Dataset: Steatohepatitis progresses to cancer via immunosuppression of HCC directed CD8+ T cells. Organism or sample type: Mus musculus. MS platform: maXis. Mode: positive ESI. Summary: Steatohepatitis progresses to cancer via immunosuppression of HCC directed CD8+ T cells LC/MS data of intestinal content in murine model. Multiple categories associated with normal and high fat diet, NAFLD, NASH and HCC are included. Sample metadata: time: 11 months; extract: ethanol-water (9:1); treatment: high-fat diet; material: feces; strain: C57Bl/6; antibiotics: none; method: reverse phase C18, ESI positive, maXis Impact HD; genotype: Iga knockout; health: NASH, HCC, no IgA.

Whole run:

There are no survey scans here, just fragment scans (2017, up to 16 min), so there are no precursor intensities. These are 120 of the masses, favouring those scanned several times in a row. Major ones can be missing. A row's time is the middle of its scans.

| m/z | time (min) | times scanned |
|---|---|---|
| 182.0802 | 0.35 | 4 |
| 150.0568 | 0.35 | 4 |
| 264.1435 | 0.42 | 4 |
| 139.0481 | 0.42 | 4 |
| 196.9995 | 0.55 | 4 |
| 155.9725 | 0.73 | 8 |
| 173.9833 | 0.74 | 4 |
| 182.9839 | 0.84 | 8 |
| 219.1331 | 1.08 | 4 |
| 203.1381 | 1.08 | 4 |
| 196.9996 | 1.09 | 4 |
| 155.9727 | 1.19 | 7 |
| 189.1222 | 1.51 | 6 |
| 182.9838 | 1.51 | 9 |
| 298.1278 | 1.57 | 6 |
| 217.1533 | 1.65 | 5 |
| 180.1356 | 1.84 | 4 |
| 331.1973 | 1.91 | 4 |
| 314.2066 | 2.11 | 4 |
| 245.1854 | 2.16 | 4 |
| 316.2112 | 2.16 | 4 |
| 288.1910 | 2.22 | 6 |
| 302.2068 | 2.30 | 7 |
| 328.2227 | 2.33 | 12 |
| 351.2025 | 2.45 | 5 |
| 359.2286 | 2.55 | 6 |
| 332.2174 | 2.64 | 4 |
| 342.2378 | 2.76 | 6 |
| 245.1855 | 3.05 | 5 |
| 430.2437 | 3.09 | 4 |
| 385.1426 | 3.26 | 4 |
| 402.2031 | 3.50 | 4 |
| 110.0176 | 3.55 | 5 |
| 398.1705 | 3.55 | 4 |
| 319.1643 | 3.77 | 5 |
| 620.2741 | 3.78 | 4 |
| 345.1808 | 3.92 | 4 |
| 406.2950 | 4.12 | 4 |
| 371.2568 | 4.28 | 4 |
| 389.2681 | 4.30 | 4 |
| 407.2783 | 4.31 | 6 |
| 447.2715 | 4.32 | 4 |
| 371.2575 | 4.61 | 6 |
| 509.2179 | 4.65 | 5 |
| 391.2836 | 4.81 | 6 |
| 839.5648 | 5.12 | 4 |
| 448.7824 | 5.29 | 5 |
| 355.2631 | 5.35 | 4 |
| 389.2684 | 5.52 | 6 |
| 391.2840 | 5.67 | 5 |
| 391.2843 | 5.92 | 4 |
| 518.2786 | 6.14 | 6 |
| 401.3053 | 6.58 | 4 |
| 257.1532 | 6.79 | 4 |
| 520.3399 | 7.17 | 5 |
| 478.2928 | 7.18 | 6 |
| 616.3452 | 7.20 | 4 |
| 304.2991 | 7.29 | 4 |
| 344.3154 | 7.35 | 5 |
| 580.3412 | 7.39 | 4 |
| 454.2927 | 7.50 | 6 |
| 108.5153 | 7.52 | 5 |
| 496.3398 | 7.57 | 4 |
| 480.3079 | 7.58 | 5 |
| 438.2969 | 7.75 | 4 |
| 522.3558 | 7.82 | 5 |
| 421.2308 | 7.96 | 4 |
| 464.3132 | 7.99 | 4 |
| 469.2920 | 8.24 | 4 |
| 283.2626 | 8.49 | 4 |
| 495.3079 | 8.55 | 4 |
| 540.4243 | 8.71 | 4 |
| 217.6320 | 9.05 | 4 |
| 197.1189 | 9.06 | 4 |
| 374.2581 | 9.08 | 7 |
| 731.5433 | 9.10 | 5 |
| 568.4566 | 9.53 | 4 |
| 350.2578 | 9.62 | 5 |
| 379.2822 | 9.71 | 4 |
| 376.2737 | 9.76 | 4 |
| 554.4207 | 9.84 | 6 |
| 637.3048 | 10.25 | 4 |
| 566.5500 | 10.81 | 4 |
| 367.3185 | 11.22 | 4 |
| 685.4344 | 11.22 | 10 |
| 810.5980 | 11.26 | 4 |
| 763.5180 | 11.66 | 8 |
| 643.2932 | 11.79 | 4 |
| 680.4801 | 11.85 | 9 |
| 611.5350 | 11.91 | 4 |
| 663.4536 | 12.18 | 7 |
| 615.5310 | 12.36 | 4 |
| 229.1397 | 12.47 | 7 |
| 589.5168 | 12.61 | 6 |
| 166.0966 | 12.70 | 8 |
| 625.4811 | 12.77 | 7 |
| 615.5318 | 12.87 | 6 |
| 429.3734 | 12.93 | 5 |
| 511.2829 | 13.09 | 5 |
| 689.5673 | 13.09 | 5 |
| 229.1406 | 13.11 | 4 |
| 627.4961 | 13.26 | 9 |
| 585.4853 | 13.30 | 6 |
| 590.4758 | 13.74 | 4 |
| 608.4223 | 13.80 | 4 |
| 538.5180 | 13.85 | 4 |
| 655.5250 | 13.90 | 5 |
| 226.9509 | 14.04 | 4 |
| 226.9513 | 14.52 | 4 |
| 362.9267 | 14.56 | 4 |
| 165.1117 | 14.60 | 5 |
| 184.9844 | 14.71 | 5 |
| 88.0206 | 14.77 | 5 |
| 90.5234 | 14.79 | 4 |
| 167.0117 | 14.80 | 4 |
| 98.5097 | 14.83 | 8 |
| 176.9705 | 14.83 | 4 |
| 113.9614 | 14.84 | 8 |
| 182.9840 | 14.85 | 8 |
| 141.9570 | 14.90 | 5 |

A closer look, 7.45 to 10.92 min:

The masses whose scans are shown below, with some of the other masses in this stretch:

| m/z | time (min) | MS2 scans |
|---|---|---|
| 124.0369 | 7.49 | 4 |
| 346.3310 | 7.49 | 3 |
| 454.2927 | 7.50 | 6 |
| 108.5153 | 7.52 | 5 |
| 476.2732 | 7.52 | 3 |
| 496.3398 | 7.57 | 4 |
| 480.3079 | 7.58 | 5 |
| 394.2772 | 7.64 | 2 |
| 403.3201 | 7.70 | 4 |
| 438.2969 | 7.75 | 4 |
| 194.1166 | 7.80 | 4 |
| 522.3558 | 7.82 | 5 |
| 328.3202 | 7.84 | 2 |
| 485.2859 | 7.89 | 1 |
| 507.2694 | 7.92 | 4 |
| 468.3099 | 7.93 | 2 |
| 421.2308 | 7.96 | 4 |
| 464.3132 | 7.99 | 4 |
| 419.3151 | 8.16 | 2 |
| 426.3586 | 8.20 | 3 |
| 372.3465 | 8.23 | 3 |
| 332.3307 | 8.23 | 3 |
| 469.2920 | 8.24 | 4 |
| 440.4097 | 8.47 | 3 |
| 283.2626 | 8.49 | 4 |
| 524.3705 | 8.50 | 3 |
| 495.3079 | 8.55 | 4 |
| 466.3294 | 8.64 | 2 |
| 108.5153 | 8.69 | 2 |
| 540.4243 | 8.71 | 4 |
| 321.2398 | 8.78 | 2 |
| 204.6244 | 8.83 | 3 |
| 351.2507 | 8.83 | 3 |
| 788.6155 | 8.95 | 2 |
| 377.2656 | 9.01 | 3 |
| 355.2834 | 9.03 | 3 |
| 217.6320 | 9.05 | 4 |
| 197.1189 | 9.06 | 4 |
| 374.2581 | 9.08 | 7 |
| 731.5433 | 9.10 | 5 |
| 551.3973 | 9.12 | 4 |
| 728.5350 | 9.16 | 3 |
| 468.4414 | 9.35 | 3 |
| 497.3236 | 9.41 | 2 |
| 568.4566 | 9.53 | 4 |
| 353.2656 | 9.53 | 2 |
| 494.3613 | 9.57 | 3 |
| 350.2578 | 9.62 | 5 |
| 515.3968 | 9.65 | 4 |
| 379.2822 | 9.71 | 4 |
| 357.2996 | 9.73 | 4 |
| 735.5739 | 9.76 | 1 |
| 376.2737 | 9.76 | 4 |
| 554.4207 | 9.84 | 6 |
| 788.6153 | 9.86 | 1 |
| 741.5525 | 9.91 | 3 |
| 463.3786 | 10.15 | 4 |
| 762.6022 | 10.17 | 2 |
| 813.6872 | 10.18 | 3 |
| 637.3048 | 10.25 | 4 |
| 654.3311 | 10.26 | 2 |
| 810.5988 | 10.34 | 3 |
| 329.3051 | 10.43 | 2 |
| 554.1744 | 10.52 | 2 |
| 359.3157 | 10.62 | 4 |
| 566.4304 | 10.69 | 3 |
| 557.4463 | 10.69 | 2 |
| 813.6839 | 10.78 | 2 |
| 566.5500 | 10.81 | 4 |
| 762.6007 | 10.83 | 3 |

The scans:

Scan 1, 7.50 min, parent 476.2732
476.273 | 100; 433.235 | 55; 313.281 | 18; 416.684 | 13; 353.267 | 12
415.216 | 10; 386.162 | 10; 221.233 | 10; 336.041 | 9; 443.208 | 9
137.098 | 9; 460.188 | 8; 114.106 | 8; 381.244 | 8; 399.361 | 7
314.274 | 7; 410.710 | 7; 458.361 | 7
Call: Tentatively the lipid LPE 16:0 (C21H44NO7P, [M+Na]+).

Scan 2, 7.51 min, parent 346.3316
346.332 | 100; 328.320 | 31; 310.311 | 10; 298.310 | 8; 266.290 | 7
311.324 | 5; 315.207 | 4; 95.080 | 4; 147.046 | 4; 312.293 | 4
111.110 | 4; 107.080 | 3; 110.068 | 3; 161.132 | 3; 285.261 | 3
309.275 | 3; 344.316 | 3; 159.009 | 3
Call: Ion formula probably C20H44NO3+. (p = 0.89).
Assigned peaks: 161.132 = C12H17+ | 298.310 = C19H40NO+ (loss of CH4O2) | 310.311 = C20H40NO+ (loss of 2 H2O) | 328.320 = C20H42NO2+ (loss of H2O) | 346.332 = C20H44NO3+ precursor

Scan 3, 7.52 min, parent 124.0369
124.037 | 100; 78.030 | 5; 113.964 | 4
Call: Ion formula probably C4H7NNaO2+. This scan alone may not settle the call.

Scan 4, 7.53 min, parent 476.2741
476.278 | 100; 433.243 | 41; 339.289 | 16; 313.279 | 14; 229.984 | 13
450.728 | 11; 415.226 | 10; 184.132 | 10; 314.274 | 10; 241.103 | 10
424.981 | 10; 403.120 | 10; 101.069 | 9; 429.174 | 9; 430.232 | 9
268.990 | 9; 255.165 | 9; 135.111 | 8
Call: The ion is C21H44NNaO7P+. This scan alone may not settle the call.

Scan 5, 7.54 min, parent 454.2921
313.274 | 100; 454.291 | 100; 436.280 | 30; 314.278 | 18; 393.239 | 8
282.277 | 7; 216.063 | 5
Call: Comes out with scan 1, and together they fit one molecule, C21H44NO7P, as [M+Na]+ there and [M+H]+ here. lysophosphatidylethanolamine; LPE 16:0; C21H44NO7P; [M+H]+.
Assigned peaks: 216.063 = C5H15NO6P+ | 313.274 = C19H37O3+ | 393.239 = C19H38O6P+ (loss of C2H7NO) | 436.280 = C21H43NO6P+ (loss of H2O) | 454.291 = C21H45NO7P+ precursor

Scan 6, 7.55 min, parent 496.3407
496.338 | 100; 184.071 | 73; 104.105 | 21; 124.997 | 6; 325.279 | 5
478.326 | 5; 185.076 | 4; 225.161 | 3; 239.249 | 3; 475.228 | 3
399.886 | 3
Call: The ion is C24H51NO7P+. This scan alone may not settle the call.

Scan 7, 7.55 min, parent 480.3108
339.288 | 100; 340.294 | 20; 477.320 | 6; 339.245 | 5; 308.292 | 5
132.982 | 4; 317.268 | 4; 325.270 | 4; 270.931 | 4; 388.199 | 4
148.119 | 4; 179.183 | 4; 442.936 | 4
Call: Ion formula probably C23H47NO7P+. (p = 0.80).
Assigned peaks: 317.268 = C18H37O4+ | 339.288 = C21H39O3+

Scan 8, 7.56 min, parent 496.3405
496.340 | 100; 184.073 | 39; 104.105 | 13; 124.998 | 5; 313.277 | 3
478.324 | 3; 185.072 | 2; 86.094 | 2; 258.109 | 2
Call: The ion is C24H51NO7P+. This scan alone may not settle the call. (p = 0.93).
Assigned peaks: 184.073 = C5H15NO4P+ | 258.109 = C8H21NO6P+ | 496.340 = C24H51NO7P+ precursor

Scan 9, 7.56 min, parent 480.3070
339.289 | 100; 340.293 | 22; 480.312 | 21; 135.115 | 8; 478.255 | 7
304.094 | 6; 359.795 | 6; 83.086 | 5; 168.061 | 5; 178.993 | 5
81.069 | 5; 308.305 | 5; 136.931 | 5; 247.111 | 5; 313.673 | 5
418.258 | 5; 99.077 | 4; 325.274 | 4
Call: Fragments are those of a lysophosphatidylethanolamine. Mass fits LPE 18:1, C23H46NO7P, as [M+H]+. The chain is known only by its carbons and double bonds.
Assigned peaks: 81.069 = C6H9+ | 83.086 = C6H11+ | 325.274 = C20H37O3+ | 339.289 = C21H39O3+ | 480.312 = C23H47NO7P+ precursor

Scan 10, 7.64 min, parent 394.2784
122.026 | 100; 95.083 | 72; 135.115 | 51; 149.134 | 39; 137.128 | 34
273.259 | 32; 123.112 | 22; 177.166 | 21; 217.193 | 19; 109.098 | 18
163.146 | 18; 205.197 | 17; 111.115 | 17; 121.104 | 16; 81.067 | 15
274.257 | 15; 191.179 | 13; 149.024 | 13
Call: The ion is C23H40NO2S+. This scan alone may not settle the call.

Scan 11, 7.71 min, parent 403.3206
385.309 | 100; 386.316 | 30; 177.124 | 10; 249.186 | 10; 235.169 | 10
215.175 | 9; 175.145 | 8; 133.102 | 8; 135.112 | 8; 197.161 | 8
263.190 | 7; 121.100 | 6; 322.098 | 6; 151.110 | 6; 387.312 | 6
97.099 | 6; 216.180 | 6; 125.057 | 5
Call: C26H43O3+; most likely C26H42O3 as [M+H]+. No structure assigned. (p = 0.75).
Assigned peaks: 121.100 = C9H13+ | 133.102 = C10H13+ | 235.169 = C15H23O2+ | 249.186 = C16H25O2+ | 385.309 = C26H41O2+ (loss of H2O)

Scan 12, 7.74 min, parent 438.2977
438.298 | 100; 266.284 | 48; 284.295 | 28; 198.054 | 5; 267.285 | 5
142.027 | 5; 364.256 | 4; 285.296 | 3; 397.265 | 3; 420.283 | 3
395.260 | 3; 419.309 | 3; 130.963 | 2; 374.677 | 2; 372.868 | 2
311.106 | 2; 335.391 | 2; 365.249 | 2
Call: Tentatively the lipid LPE O-16:1 (C21H44NO6P, [M+H]+). This scan alone may not settle the call. (p = 0.59).
Assigned peaks: 142.027 = C2H9NO4P+ | 266.284 = C18H36N+ | 284.295 = C18H38NO+ | 438.298 = C21H45NO6P+ precursor

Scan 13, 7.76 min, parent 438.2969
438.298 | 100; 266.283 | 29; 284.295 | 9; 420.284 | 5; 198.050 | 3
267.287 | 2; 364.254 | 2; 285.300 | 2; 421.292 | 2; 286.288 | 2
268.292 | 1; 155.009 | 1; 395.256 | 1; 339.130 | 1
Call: The ion is C21H45NO6P+. This scan alone may not settle the call. (p = 0.97).
Assigned peaks: 155.009 = C3H8O5P+ | 266.283 = C18H36N+ | 284.295 = C18H38NO+ | 395.256 = C19H40O6P+ (loss of C2H5N) | 438.298 = C21H45NO6P+ precursor

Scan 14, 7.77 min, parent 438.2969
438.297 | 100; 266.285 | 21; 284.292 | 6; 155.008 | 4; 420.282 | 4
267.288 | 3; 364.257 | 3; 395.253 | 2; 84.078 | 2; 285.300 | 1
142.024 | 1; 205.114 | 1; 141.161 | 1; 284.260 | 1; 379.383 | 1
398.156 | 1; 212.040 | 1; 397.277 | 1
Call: The ion is C21H45NO6P+. This scan alone may not settle the call.

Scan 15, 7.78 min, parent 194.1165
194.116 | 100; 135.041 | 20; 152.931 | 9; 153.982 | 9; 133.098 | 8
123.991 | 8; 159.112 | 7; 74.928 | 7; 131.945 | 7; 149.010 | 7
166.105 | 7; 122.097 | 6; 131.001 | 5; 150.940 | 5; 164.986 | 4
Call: Ion formula probably C11H16NO2+. This scan alone may not settle the call.

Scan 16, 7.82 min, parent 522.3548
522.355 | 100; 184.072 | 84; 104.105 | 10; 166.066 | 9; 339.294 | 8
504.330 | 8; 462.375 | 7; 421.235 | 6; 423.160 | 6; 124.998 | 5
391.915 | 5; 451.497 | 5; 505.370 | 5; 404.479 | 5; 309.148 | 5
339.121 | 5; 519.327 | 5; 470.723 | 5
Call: The ion is C26H53NO7P+. (p = 0.99).
Assigned peaks: 166.066 = C12H8N+ | 184.072 = C5H15NO4P+ | 421.235 = C20H38O7P+ | 522.355 = C26H53NO7P+ precursor

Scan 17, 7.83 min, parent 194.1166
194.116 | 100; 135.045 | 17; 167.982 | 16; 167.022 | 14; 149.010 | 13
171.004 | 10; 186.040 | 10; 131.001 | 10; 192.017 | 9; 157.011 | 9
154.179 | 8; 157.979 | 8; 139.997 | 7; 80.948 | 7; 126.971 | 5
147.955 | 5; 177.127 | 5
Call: Ion formula probably C11H16NO2+. This scan alone may not settle the call.

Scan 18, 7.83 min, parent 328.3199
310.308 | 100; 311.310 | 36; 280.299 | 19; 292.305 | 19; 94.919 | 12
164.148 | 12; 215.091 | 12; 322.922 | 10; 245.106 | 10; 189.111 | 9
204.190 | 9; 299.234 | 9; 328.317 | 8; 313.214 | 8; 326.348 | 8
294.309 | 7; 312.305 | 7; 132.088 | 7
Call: The ion is C20H42NO2+. (p = 0.99).
Assigned peaks: 280.299 = C19H38N+ (loss of CH4O2) | 310.308 = C20H40NO+ (loss of H2O) | 328.317 = C20H42NO2+ precursor

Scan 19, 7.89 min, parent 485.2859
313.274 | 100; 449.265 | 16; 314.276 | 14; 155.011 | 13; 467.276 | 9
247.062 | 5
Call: Tentative: LPG 16:0 (C22H45O9P, [M+H]+).
Assigned peaks: 155.011 = C3H8O5P+ | 313.274 = C19H37O3+ | 449.265 = C22H42O7P+ (loss of 2 H2O)

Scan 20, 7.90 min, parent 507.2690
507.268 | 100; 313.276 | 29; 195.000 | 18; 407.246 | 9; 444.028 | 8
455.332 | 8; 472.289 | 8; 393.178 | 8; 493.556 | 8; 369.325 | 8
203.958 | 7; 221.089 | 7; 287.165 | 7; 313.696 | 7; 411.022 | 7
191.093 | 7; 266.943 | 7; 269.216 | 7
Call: Appears at about the same time as scan 19, and the two masses fit one molecule, C22H45O9P, as [M+H]+ there and [M+Na]+ here. So this ion is probably C22H45NaO9P+.

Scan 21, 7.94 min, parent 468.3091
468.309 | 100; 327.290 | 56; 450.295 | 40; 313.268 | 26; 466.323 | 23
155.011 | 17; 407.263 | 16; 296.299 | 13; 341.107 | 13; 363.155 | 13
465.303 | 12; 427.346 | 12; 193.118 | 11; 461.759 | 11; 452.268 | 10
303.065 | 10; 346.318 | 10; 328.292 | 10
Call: [M+H]+ of LPE 17:0, C22H46NO7P (rule-based lipid annotation).
Assigned peaks: 155.011 = C3H8O5P+ | 327.290 = C20H39O3+ | 450.295 = C22H45NO6P+ (loss of H2O) | 468.309 = C22H47NO7P+ precursor

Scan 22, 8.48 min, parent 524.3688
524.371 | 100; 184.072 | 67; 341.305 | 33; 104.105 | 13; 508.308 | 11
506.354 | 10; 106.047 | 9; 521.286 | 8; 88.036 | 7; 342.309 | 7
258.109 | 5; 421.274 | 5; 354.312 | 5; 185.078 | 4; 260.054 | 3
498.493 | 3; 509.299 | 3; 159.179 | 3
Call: The ion is C26H55NO7P+. (p = 0.99). Class: Glycerophospholipids.
Assigned peaks: 184.072 = C5H15NO4P+ | 258.109 = C8H21NO6P+ | 341.305 = C21H41O3+ | 524.371 = C26H55NO7P+ precursor

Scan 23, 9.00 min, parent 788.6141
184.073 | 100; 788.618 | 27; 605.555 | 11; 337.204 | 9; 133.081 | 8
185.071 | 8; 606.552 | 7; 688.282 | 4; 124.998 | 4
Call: PC 36:1, C44H86NO8P, [M+H]+; phosphatidylcholine by its class-specific fragments.
Assigned peaks: 184.073 = C5H15NO4P+ | 788.618 = C44H87NO8P+ precursor

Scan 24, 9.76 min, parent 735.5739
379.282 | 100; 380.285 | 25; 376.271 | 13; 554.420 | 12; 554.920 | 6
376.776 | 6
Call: The ion is C42H80NaO8+. (p = 0.95).
Assigned peaks: 554.420 = C32H58O7+•

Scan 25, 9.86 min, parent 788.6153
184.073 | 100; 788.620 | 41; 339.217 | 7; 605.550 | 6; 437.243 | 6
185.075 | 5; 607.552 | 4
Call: PC 36:1, C44H86NO8P, [M+H]+; phosphatidylcholine by its class-specific fragments. Only the total of carbons and double bonds is known.
Assigned peaks: 184.073 = C5H15NO4P+ | 339.217 = C19H31O5+ | 605.550 = C39H73O4+ | 788.620 = C44H87NO8P+ precursor

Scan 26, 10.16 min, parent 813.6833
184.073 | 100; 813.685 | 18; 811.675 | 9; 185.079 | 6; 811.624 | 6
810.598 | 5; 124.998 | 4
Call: sphingomyelin; SM 42:2;O2; C47H93N2O6P; [M+H]+.
Assigned peaks: 124.998 = C4HN2O3+ | 184.073 = C5H15NO4P+ | 813.685 = C47H94N2O6P+ precursor

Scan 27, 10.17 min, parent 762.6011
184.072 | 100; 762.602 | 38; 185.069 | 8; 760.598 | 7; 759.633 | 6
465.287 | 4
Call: phosphatidylcholine; PC 34:0; C42H84NO8P; [M+H]+.
Assigned peaks: 762.602 = C42H85NO8P+ precursor

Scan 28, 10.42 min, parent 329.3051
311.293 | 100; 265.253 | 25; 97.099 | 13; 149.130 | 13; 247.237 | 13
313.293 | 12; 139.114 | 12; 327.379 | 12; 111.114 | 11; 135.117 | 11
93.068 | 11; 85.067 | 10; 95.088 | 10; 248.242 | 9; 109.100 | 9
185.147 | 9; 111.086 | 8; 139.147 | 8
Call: The ion is C20H41O3+. (p = 0.99).
Assigned peaks: 109.100 = C8H13+ | 135.117 = C10H15+ | 265.253 = C18H33O+ | 311.293 = C20H39O2+ (loss of H2O)

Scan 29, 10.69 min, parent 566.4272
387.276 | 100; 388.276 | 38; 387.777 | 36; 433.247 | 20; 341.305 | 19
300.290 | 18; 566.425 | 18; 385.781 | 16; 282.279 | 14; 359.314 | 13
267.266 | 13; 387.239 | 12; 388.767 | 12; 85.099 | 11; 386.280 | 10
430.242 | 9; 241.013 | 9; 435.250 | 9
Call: Ion formula probably C30H56N5O5+. This spectrum alone may not be enough to confirm it. (p = 0.59).
Possible structures for C30H55N5O5 [M+H]+ (probability): O=C1CCCCCNC(=O)CCCCCNC(=O)CCCCCNC(=O)CCCCCNC(=O)CCCCCN1 0.24 | other 0.76
Assigned peaks: 282.279 = C18H36NO+ | 300.290 = C18H38NO2+ | 341.305 = C21H41O3+ | 359.314 = C21H43O4+ | 387.276 = C24H37NO3+• | 566.425 = C30H56N5O5+ precursor

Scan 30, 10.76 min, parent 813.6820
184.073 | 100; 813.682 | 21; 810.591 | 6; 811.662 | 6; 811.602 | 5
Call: Level 3: SM 42:2;O2 | C47H93N2O6P | [M+H]+.
Assigned peaks: 184.073 = C5H15NO4P+ | 813.682 = C47H94N2O6P+ precursor

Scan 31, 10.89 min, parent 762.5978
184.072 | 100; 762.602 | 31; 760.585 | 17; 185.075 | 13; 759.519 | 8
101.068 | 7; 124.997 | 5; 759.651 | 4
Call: [M+H]+ of PC 34:0, C42H84NO8P (rule-based lipid annotation).
Assigned peaks: 762.602 = C42H85NO8P+ precursor

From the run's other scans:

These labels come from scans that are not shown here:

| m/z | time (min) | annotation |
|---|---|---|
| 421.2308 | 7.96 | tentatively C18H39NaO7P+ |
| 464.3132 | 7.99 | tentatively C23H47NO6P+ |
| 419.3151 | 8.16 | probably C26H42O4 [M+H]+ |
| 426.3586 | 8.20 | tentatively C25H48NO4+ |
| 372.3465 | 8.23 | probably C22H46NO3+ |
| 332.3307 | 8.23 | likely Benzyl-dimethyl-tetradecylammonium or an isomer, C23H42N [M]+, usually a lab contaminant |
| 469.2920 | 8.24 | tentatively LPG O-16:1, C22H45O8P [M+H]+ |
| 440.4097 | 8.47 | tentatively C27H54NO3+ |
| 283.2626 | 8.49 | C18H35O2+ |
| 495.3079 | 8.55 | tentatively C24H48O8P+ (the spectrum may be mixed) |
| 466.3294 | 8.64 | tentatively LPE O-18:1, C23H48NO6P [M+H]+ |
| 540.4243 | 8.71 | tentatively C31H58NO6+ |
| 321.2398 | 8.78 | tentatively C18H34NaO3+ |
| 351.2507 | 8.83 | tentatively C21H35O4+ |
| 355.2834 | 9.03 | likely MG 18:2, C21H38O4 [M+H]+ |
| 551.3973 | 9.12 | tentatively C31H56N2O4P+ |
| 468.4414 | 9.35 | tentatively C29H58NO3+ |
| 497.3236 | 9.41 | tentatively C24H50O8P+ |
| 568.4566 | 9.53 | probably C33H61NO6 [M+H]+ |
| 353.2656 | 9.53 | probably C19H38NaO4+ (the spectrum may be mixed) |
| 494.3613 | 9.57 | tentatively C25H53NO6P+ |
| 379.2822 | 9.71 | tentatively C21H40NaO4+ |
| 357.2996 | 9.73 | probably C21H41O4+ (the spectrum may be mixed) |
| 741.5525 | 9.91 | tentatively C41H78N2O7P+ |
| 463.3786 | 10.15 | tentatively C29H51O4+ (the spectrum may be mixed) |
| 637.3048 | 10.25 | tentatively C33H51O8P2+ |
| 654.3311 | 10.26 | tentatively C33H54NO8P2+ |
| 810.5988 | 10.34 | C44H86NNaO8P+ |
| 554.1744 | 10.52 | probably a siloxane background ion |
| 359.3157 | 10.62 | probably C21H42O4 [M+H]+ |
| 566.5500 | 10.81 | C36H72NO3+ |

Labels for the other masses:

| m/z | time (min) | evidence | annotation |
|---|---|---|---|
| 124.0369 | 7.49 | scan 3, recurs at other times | tentatively C4H7NNaO2+ (perhaps background, or a peak's tail) |
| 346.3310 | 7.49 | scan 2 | tentatively C20H44NO3+ |
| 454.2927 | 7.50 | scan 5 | LPE 16:0, C21H44NO7P [M+H]+ |
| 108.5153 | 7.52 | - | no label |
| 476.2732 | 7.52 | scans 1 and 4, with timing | probably [M+Na]+ of the molecule that gives 454.2927 (LPE 16:0) |
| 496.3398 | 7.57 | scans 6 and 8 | probably C24H51NO7P+ |
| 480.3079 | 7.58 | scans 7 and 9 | LPE 18:1, C23H46NO7P [M+H]+ |
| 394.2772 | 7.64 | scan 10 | probably C23H40NO2S+ |
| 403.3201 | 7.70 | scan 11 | probably C26H42O3 [M+H]+ |
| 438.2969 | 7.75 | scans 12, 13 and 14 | tentatively LPE O-16:1, C21H44NO6P [M+H]+ |
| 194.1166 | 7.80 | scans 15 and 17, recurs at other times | tentatively C11H16NO2+ (perhaps background, or a peak's tail) |
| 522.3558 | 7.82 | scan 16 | C26H53NO7P+ |
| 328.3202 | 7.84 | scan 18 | C20H42NO2+ |
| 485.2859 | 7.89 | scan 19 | tentatively LPG 16:0 or an isomer, C22H45O9P [M+H]+ |
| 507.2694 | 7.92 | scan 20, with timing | probably [M+Na]+ of the molecule that gives 485.2859 (tentatively LPG 16:0 or an isomer) |
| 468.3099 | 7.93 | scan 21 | LPE 17:0, C22H46NO7P [M+H]+ |
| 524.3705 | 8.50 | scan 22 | C26H55NO7P+ |
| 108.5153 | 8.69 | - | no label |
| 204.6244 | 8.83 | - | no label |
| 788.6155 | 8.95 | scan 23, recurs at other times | PC 36:1, C44H86NO8P [M+H]+ (perhaps background, or a peak's tail) |
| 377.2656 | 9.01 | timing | probably [M+Na]+ of the molecule that gives 355.2834 (likely MG 18:2) |
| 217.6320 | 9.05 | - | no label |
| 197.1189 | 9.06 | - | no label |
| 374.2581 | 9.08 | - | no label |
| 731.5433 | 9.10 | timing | probably [2M+Na]+ of the molecule that gives 355.2834 (likely MG 18:2) |
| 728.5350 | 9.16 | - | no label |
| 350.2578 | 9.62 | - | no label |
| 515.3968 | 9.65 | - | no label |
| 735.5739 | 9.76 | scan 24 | C42H80NaO8+ |
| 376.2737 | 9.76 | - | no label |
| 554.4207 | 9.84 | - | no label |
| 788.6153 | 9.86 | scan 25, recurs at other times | PC 36:1, C44H86NO8P [M+H]+ (perhaps background, or a peak's tail) |
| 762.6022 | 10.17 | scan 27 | PC 34:0, C42H84NO8P [M+H]+ |
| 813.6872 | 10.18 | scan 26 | SM 42:2;O2, C47H93N2O6P [M+H]+ |
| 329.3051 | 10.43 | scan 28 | C20H41O3+ |
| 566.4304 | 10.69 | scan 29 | tentatively C30H56N5O5+ |
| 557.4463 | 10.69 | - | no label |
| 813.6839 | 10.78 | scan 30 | SM 42:2;O2, C47H93N2O6P [M+H]+ |
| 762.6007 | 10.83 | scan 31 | PC 34:0, C42H84NO8P [M+H]+ |

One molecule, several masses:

- At 7.50 min, 2 masses probably come from one molecule, LPE 16:0 (C21H44NO7P): 454.2927 [M+H]+ and 476.2732 [M+Na]+.
- At 7.89 min, 2 masses probably come from one molecule, tentatively LPG 16:0 or an isomer (C22H45O9P): 485.2859 [M+H]+ and 507.2694 [M+Na]+.
- At 9.03 min, 3 masses probably come from one molecule, likely MG 18:2 (C21H38O4): 355.2834 [M+H]+, 377.2656 [M+Na]+ and 731.5433 [2M+Na]+.